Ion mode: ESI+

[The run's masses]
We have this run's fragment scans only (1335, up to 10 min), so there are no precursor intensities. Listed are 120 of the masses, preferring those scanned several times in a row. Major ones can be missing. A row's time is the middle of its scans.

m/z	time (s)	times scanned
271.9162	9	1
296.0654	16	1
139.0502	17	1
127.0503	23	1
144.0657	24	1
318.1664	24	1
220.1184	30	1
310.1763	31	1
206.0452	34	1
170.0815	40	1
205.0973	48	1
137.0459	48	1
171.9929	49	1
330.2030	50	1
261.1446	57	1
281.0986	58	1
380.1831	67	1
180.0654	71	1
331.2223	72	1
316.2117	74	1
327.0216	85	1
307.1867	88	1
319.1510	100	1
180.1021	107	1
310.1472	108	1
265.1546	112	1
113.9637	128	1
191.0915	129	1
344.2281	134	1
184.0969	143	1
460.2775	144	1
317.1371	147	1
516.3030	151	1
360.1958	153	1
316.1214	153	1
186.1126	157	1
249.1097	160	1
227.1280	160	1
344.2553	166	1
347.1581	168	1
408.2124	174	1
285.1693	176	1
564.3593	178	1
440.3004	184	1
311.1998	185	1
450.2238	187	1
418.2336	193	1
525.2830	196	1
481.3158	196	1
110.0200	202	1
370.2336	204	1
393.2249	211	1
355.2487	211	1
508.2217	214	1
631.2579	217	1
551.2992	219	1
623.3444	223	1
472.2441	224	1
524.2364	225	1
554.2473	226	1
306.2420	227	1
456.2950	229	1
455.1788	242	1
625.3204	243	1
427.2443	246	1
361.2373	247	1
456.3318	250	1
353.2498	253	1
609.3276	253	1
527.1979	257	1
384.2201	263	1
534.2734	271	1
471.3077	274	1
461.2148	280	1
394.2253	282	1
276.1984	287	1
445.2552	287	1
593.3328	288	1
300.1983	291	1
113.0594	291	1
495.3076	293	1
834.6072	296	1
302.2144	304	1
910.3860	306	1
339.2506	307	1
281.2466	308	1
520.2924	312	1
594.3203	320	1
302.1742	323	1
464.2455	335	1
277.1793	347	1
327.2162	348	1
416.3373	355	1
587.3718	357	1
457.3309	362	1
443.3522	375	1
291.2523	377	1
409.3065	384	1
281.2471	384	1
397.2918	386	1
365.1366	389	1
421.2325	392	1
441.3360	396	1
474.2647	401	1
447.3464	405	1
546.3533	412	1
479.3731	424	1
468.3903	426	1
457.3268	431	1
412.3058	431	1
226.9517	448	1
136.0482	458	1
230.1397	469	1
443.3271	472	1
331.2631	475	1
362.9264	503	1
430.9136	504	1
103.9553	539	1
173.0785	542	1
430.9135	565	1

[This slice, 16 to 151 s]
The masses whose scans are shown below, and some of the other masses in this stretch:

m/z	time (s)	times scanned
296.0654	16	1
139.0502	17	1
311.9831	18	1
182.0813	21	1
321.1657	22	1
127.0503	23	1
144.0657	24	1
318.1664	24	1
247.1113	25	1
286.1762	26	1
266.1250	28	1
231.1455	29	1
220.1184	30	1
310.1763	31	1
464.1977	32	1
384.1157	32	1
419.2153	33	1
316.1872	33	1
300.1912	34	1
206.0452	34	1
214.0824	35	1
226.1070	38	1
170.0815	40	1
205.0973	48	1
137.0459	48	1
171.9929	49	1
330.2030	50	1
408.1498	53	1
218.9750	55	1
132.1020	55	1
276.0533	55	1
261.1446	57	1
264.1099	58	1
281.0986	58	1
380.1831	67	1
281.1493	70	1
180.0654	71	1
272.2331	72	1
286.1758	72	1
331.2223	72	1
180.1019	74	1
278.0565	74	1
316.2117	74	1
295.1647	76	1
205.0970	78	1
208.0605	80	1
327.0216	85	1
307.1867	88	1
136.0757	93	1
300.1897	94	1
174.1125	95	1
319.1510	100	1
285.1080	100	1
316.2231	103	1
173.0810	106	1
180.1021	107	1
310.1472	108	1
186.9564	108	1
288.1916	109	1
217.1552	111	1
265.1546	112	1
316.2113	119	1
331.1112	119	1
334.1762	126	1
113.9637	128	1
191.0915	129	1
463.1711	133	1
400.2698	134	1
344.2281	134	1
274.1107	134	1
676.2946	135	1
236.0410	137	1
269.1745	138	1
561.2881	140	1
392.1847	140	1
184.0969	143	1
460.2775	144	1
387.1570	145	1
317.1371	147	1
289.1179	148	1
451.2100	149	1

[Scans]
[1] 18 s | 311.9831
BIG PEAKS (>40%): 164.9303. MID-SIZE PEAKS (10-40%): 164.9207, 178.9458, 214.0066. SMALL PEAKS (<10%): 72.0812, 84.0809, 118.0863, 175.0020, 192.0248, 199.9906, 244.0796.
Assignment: Neutral losses: H3PO4 to 214.0066. Low-mass fragments fit 84.0809 C5H10N+. Formula: undetermined. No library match.

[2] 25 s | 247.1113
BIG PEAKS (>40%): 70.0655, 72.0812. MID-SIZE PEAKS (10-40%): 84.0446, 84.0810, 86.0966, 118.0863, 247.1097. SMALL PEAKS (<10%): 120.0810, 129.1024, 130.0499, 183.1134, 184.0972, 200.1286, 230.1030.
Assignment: Fragments: 86.0966 C5H12N+, 72.0812 C4H10N+, 70.0655 C4H8N+. [M+H]+ of C10H18N2O3S; probably Prolyl-Methionine, CSCCC(NC(=O)C1CCCN1)C(=O)O or a near isomer. Estimated probability 0.72.

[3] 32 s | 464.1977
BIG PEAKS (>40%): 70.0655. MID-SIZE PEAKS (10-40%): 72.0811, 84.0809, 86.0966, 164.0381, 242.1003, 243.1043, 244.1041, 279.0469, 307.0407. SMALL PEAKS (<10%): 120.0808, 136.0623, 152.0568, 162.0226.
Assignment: Low-mass fragments fit 120.0808 C8H10N+, 86.0966 C5H12N+, 84.0809 C5H10N+, 72.0811 C4H10N+, 70.0655 C4H8N+. Formula: undetermined. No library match.

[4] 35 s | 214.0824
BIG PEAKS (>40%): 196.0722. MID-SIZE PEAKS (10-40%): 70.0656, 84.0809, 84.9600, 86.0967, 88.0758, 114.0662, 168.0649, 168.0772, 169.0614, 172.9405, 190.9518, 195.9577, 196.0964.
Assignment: Neutral losses: H2O to 196.0722, CH3NO to 169.0614, CH2O2 to 168.0772. Fragments: 196.0722 C8H10N3O3+, 168.0772 C7H10N3O2+, 114.0662 C4H8N3O+, 84.0809 C5H10N+. Likely formula C8H11N3O4 ([M+H]+, ion C8H12N3O4+). Estimated probability 0.84.

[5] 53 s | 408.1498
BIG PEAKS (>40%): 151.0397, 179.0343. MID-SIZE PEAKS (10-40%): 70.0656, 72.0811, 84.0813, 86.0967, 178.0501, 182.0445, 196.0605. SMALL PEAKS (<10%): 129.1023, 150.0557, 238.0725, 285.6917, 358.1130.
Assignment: Assigned ions: 179.0343 C9H7O4+, 151.0397 C8H7O3+. The ion is C16H26NO11+. Estimated probability 0.99. Likely class: Organooxygen compounds.

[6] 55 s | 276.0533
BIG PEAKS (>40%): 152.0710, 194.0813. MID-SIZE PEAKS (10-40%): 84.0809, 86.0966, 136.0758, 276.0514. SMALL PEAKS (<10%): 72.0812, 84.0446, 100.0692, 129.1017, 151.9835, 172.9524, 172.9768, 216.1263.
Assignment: Peaks explained: 194.0813 C10H12NO3+, 152.0710 C8H10NO2+, 136.0758 C8H10NO+, 84.0809 C5H10N+, 84.0446 C4H6NO+, 72.0812 C4H10N+. Tentative composition C10H14NO6S+. Estimated probability 0.67.

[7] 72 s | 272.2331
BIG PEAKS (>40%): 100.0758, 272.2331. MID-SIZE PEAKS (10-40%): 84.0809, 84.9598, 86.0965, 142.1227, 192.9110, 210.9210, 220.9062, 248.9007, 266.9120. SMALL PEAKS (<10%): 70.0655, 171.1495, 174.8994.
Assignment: Peaks explained: 171.1495 C9H19N2O+, 142.1227 C8H16NO+, 100.0758 C5H10NO+, 86.0965 C5H12N+, 84.0809 C5H10N+, 70.0655 C4H8N+. The ion is C14H30N3O2+. Estimated probability 0.93.

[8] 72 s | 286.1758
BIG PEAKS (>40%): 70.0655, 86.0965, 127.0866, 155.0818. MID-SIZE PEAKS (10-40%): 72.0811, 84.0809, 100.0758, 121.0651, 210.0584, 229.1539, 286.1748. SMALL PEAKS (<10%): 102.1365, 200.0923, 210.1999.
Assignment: Fragment formulas: 155.0818 C7H11N2O2+, 127.0866 C6H11N2O+, 86.0965 C5H12N+, 70.0655 C4H8N+. Likely formula C13H23N3O4 ([M+H]+, ion C13H24N3O4+). Estimated probability 0.96.
Chance of each structure for C13H23N3O4 [M+H]+: Gly-Pro-Ile, CCC(C)C(NC(=O)C1CCCN1C(=O)CN)C(=O)O: 15%; Gly-Pro-Leu, CC(C)CC(NC(=O)C1CCCN1C(=O)CN)C(=O)O: 10%; not listed: 75%

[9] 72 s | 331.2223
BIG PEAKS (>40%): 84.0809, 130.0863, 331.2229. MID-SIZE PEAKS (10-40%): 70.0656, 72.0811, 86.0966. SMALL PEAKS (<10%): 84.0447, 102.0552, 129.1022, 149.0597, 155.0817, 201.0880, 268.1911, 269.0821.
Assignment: Peaks explained: 130.0863 C6H12NO2+, 86.0966 C5H12N+, 84.0809 C5H10N+, 70.0656 C4H8N+. Likely formula C16H30N2O5 ([M+H]+, ion C16H31N2O5+). Estimated probability 0.95.
Chance of each structure for C16H30N2O5 [M+H]+: NC(CCCCNC(=O)CCCCCCCCC(=O)O)C(=O)O (in silico): 12%; NCCCCC(NC(=O)CCCCCCCCC(=O)O)C(=O)O (in silico): 7%; not listed: 81%

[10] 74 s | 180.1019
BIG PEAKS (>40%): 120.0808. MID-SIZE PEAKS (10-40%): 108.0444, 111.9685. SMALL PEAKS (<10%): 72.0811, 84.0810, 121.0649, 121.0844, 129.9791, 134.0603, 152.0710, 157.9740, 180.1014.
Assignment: Peaks explained: 120.0808 C8H10N+, 108.0444 C6H6NO+. Best structure, with high confidence: Methyl l-phenylalaninate, COC(=O)C(N)Cc1ccccc1 (C10H13NO2, [M+H]+). Estimated probability 0.93.
Chance of each structure for C10H13NO2 [M+H]+: Methyl l-phenylalaninate, COC(=O)C(N)Cc1ccccc1: 93%; not listed: 7%

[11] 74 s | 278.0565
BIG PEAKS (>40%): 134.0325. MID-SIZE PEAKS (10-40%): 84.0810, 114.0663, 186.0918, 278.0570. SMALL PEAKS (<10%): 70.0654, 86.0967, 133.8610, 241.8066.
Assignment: Assigned ions: 134.0325 C4H5N3NaO+, 114.0663 C4H8N3O+, 84.0810 C5H10N+, 70.0654 C4H8N+. Likely formula C10H13N3O3S ([M+Na]+, ion C10H13N3NaO3S+). Estimated probability 0.96.
Chance of each structure for C10H13N3O3S [M+Na]+: C=C1C(O)C(CO)SC1n1ccc(N)nc1=O: 17%; C=C1C(S)C(CO)OC1n1ccc(N)nc1=O: 3%; not listed: 80%

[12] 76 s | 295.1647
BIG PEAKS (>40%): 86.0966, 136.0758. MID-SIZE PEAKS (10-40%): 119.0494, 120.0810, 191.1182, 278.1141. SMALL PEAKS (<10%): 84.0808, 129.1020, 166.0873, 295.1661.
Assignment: Characteristic ions: 136.0758 tyrosine immonium, 120.0810 phenylalanine immonium, 86.0966 leucine/isoleucine immonium. Level 3: C15H22N2O4 | [M+H]+ | H-Tyr-Leu-OH or isomer | CC(C)CC(NC(=O)C(N)Cc1ccc(O)cc1)C(=O)O

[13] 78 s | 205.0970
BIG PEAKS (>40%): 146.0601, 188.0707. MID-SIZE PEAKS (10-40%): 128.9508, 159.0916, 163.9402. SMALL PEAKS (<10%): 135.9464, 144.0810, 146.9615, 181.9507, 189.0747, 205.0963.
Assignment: The precursor loses H3N (ammonia) to 188.0707, CH2O2 (formic acid (or H2O + CO)) to 159.0916. Diagnostic: 159.0916 tryptophan immonium. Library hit: Tryptophan; C11H12N2O2; [M+H]+; NC(Cc1c[nH]c2ccccc12)C(=O)O. The isomer O=C(O)CNCc1c[nH]c2ccccc12 fits about as well.

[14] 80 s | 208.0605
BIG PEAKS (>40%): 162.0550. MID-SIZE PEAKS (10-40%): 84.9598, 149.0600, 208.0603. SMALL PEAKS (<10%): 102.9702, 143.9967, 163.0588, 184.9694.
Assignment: Assigned product ions: 162.0550 C9H8NO2+, 149.0600 C9H9O2+. Likely formula C10H9NO4 ([M+H]+, ion C10H10NO4+). Estimated probability 0.91.

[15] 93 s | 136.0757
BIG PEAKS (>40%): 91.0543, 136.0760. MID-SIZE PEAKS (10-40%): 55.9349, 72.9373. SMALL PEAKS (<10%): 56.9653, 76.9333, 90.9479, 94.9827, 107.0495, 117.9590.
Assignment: Neutral losses: CH3NO to 91.0543. The ion is C8H10NO+. A better scan would help confirm this. Estimated probability 0.98.

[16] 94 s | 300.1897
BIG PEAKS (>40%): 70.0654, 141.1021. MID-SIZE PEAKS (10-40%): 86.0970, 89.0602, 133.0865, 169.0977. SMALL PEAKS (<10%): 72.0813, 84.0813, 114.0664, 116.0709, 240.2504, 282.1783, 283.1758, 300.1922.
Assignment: Peaks explained: 169.0977 C8H13N2O2+, 141.1021 C7H13N2O+, 70.0654 C4H8N+. Likely formula C14H25N3O4 ([M+H]+, ion C14H26N3O4+). Estimated probability 0.96.
Chance of each structure for C14H25N3O4 [M+H]+: Ala-Ile-Pro, CCC(C)C(NC(=O)C(C)N)C(=O)N1CCCC1C(=O)O: 20%; Ala-Leu-Pro, CC(C)CC(NC(=O)C(C)N)C(=O)N1CCCC1C(=O)O: 7%; not listed: 73%

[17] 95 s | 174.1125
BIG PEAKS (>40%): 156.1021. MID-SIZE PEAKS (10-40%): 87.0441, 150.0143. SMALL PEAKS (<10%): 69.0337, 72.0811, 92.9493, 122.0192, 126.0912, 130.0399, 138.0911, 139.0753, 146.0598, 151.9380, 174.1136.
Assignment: Peaks explained: 156.1021 C8H14NO2+, 126.0912 C7H12NO+, 87.0441 C4H7O2+, 72.0811 C4H10N+. Tentative composition C8H16NO3+. Estimated probability 0.82.
Chance of each structure for C8H15NO3 [M+H]+: 8-amino-3-oxooctanoic acid, NCCCCCC(=O)CC(=O)O: 6%; swainsonine, OC1CN2CCCC(O)C2C1O: 5%; not listed: 89%

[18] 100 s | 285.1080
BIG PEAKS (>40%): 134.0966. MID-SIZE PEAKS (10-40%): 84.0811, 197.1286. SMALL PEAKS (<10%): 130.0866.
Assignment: Peaks explained: 197.1286 C10H17N2O2+, 134.0966 C9H12N+, 130.0866 C6H12NO2+, 84.0811 C5H10N+. Formula C12H16N2O6 ([M+H]+), rings plus double bonds: 6. No structure assigned.

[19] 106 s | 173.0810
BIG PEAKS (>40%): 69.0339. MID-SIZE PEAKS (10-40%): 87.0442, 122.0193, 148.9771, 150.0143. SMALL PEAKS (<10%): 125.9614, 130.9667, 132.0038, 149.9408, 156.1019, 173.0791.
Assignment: The ion is C8H13O4+. Another ion of the same compound would help confirm this. Estimated probability 0.95.

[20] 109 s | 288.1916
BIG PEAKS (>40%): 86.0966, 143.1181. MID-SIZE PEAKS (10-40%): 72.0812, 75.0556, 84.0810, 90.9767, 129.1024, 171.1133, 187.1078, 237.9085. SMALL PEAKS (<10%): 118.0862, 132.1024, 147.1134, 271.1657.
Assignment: Assigned ions: 171.1133 C8H15N2O2+, 143.1181 C7H15N2O+, 129.1024 C6H13N2O+, 86.0966 C5H12N+, 75.0556 C2H7N2O+, 72.0812 C4H10N+. Likely formula C13H25N3O4 ([M+H]+, ion C13H26N3O4+). Estimated probability 0.96.
Chance of each structure for C13H25N3O4 [M+H]+: Gly-Ile-Val, CCC(C)C(NC(=O)CN)C(=O)NC(C(=O)O)C(C)C: 23%; Gly-Leu-Val, CC(C)CC(NC(=O)CN)C(=O)NC(C(=O)O)C(C)C: 7%; not listed: 70%

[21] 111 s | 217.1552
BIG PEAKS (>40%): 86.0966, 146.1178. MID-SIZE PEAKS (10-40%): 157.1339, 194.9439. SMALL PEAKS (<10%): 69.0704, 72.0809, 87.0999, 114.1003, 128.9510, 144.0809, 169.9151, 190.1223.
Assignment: Likely formula C10H20N2O3 ([M+H]+, ion C10H21N2O3+). Estimated probability 0.97.

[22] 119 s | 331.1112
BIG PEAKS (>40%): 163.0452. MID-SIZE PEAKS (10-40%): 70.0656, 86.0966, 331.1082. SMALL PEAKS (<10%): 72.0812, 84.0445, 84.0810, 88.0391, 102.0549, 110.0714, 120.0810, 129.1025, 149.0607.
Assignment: Fragments: 86.0966 C5H12N+, 84.0810 C5H10N+, 70.0656 C4H8N+. Ion C17H19N2O3S+; neutral C17H18N2O3S, RDBE 10; structure open.

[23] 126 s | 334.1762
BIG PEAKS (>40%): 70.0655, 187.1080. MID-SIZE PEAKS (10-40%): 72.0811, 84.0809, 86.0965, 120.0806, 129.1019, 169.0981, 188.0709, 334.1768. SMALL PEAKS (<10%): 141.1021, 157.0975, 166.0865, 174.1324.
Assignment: Assigned product ions: 187.1080 C8H15N2O3+, 86.0965 C5H12N+, 70.0655 C4H8N+. Likely formula C17H23N3O4 ([M+H]+, ion C17H24N3O4+). Estimated probability 0.98.
Chance of each structure for C17H23N3O4 [M+H]+: Pro-Ala-Phe, CC(NC(=O)C1CCCN1)C(=O)NC(Cc1ccccc1)C(=O)O: 45%; Ala-Pro-Phe, CC(N)C(=O)N1CCCC1C(=O)NC(Cc1ccccc1)C(=O)O: 11%; Ala-Phe-Pro, CC(N)C(=O)NC(Cc1ccccc1)C(=O)N1CCCC1C(=O)O: 3%; not listed: 41%

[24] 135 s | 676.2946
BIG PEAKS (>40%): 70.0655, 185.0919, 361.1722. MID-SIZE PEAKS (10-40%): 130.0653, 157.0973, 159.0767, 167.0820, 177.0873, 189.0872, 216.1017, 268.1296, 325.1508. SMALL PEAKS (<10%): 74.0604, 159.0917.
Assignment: Assigned product ions: 185.0919 C8H13N2O3+, 70.0655 C4H8N+. Likely formula C30H41N7O11 ([M+H]+, ion C30H42N7O11+). Estimated probability 0.92. Likely class: Polypeptides.

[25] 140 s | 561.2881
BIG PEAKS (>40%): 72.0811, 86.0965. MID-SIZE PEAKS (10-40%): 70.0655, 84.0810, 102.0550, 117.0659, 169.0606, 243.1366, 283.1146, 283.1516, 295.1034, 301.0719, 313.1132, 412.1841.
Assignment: Assigned product ions: 86.0965 C5H12N+, 72.0811 C4H10N+, 70.0655 C4H8N+. Likely formula C23H40N6O10 ([M+H]+, ion C23H41N6O10+). Estimated probability 0.91.

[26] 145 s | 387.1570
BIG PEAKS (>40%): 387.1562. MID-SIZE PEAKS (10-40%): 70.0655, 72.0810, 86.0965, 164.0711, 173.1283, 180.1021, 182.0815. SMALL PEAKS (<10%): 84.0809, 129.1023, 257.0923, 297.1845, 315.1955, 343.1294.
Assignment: Low-mass fragments fit 129.1023 C6H13N2O+, 86.0965 C5H12N+, 84.0809 C5H10N+, 72.0810 C4H10N+, 70.0655 C4H8N+. Formula: undetermined. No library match.

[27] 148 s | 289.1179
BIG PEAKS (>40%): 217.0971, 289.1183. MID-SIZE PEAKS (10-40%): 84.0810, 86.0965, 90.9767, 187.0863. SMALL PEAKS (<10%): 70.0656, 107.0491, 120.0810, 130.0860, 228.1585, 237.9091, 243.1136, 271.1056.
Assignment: Assigned ions: 217.0971 C12H13N2O2+, 187.0863 C11H11N2O+, 86.0965 C5H12N+. The ion is C15H17N2O4+. Estimated probability 0.92.

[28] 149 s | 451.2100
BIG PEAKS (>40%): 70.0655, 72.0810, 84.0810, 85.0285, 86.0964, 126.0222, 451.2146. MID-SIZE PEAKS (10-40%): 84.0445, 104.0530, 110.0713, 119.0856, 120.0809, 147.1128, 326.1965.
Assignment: Low-mass fragments fit 86.0964 C5H12N+, 85.0285 C4H5O2+, 84.0810 C5H10N+, 72.0810 C4H10N+, 70.0655 C4H8N+. Ranked ion formulas (unconfirmed): C19H35N2O8S+ 0.09. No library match.

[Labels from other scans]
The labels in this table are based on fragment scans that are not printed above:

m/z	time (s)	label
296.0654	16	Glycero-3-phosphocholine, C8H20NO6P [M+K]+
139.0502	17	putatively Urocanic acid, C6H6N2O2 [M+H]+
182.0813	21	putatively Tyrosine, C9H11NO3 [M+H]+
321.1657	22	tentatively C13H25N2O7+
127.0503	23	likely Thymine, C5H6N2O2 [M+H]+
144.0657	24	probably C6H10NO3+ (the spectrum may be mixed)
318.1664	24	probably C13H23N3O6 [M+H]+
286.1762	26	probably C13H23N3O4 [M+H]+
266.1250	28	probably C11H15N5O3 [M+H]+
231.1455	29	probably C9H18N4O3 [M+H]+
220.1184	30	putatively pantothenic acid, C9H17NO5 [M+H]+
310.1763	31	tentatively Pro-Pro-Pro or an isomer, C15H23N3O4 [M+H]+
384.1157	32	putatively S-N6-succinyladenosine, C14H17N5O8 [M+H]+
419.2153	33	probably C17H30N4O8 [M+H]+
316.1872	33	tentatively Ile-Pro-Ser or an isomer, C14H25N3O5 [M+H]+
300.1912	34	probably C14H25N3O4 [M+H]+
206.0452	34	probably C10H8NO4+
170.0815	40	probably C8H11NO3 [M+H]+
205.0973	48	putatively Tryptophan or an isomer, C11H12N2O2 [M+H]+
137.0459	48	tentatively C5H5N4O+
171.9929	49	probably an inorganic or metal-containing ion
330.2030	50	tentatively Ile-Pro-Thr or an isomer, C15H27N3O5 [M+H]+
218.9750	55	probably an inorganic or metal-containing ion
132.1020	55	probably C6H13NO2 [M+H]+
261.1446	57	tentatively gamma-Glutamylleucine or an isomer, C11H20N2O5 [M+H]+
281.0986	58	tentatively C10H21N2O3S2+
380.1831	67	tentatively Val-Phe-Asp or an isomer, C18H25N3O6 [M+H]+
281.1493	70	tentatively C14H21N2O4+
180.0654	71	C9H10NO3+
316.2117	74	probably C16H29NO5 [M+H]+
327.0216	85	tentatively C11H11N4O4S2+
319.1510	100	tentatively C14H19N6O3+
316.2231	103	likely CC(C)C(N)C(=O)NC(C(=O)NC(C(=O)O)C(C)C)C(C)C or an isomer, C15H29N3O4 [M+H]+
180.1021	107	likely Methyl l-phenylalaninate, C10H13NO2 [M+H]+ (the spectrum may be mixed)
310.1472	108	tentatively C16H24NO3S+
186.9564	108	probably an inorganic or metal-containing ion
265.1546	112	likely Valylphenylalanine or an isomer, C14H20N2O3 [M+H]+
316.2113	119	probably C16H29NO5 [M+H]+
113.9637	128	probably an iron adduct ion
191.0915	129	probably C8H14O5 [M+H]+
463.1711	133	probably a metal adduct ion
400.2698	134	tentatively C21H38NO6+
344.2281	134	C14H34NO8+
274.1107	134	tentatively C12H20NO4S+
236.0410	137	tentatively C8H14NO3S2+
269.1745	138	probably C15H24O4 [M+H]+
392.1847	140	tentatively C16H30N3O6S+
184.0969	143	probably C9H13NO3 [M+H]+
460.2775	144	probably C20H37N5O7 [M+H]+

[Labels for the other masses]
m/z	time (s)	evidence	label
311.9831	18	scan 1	unlabelled
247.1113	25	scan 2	likely Prolyl-Methionine or an isomer, C10H18N2O3S [M+H]+
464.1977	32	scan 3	unlabelled
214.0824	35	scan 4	probably C8H11N3O4 [M+H]+
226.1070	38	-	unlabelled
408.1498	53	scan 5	C16H26NO11+
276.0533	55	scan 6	tentatively C10H14NO6S+
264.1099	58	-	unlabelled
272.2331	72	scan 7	C14H30N3O2+
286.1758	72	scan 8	probably C13H23N3O4 [M+H]+
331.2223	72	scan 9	probably C16H30N2O5 [M+H]+
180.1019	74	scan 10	Methyl l-phenylalaninate, C10H13NO2 [M+H]+
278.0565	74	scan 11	probably C10H13N3O3S [M+Na]+
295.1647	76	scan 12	tentatively H-Tyr-Leu-OH or an isomer, C15H22N2O4 [M+H]+
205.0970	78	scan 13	putatively Tryptophan or an isomer, C11H12N2O2 [M+H]+
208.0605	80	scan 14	probably C10H9NO4 [M+H]+
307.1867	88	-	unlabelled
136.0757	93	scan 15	probably C8H10NO+
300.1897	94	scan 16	probably C14H25N3O4 [M+H]+
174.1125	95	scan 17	tentatively C8H16NO3+
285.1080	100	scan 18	probably C12H16N2O6 [M+H]+
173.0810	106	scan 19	probably C8H13O4+
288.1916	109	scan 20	probably C13H25N3O4 [M+H]+
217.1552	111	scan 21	probably C10H20N2O3 [M+H]+
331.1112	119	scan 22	C17H19N2O3S+
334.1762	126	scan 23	probably C17H23N3O4 [M+H]+
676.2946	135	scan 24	probably C30H41N7O11 [M+H]+
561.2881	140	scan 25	probably C23H40N6O10 [M+H]+
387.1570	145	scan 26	unlabelled
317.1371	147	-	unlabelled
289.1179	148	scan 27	C15H17N2O4+
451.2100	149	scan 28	unlabelled